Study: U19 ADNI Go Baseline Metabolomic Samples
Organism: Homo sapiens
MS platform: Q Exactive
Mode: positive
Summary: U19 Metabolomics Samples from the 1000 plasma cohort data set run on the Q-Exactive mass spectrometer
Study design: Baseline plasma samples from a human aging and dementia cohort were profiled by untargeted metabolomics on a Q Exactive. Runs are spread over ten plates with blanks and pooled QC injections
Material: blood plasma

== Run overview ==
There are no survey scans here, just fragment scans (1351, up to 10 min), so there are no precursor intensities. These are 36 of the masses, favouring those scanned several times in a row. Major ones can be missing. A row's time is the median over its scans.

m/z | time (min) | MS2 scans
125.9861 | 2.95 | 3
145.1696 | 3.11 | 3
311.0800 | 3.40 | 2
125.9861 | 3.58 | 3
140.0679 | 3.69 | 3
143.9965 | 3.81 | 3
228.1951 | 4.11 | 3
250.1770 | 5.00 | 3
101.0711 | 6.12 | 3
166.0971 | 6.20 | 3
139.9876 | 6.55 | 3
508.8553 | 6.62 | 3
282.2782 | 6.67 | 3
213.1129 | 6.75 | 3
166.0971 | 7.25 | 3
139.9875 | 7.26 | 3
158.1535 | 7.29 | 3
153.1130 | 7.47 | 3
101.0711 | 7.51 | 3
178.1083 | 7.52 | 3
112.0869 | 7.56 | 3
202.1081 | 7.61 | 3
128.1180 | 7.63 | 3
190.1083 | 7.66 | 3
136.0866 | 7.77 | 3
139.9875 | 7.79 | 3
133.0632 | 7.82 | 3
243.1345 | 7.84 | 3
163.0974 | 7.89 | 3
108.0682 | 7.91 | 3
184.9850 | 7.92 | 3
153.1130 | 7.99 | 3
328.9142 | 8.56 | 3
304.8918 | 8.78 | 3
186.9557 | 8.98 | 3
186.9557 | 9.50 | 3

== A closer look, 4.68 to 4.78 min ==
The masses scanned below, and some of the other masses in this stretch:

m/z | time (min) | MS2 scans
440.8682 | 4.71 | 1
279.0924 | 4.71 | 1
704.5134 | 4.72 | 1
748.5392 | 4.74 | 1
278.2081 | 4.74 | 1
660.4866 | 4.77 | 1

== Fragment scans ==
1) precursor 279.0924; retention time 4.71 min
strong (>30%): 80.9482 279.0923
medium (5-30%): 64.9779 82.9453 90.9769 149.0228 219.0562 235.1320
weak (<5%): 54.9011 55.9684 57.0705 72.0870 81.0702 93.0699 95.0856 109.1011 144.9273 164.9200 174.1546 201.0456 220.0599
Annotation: The ion is C18H16OP+. Much of the strong signal is not assigned to this ion.

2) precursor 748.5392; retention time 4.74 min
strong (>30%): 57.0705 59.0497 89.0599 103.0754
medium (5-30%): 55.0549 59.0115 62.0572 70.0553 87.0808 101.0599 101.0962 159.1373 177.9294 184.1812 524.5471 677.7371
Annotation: Likely formula C36H74O14 ([M+NH4]+, ion C36H78NO14+). Likely class: Organooxygen compounds. This scan alone may not settle the call.
Fragment ions:
159.1373 = C9H19O2+
103.0754 = C5H11O2+
101.0962 = C6H13O+
101.0599 = C5H9O2+
89.0599 = C4H9O2+
87.0808 = C5H11O+
59.0497 = C3H7O+
57.0705 = C4H9+
55.0549 = C4H7+

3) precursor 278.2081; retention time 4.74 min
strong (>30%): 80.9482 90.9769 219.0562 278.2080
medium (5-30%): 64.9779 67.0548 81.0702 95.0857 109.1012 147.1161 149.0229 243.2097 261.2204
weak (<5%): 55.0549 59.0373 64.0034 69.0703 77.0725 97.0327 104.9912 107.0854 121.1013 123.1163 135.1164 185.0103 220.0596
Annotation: The ion is C15H29NNaO2+. This ion alone may not settle the call. Much of the strong signal is not assigned to this ion.

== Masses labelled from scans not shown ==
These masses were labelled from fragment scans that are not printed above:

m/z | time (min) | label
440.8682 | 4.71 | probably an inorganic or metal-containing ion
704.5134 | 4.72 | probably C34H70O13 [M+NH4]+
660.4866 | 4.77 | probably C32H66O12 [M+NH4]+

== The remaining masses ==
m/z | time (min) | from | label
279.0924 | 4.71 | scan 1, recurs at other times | probably C18H16OP+ (the spectrum may be mixed) (perhaps background, or a peak's tail)
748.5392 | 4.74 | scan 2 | probably C36H74O14 [M+NH4]+
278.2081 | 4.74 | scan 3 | probably C15H29NNaO2+ (the spectrum may be mixed)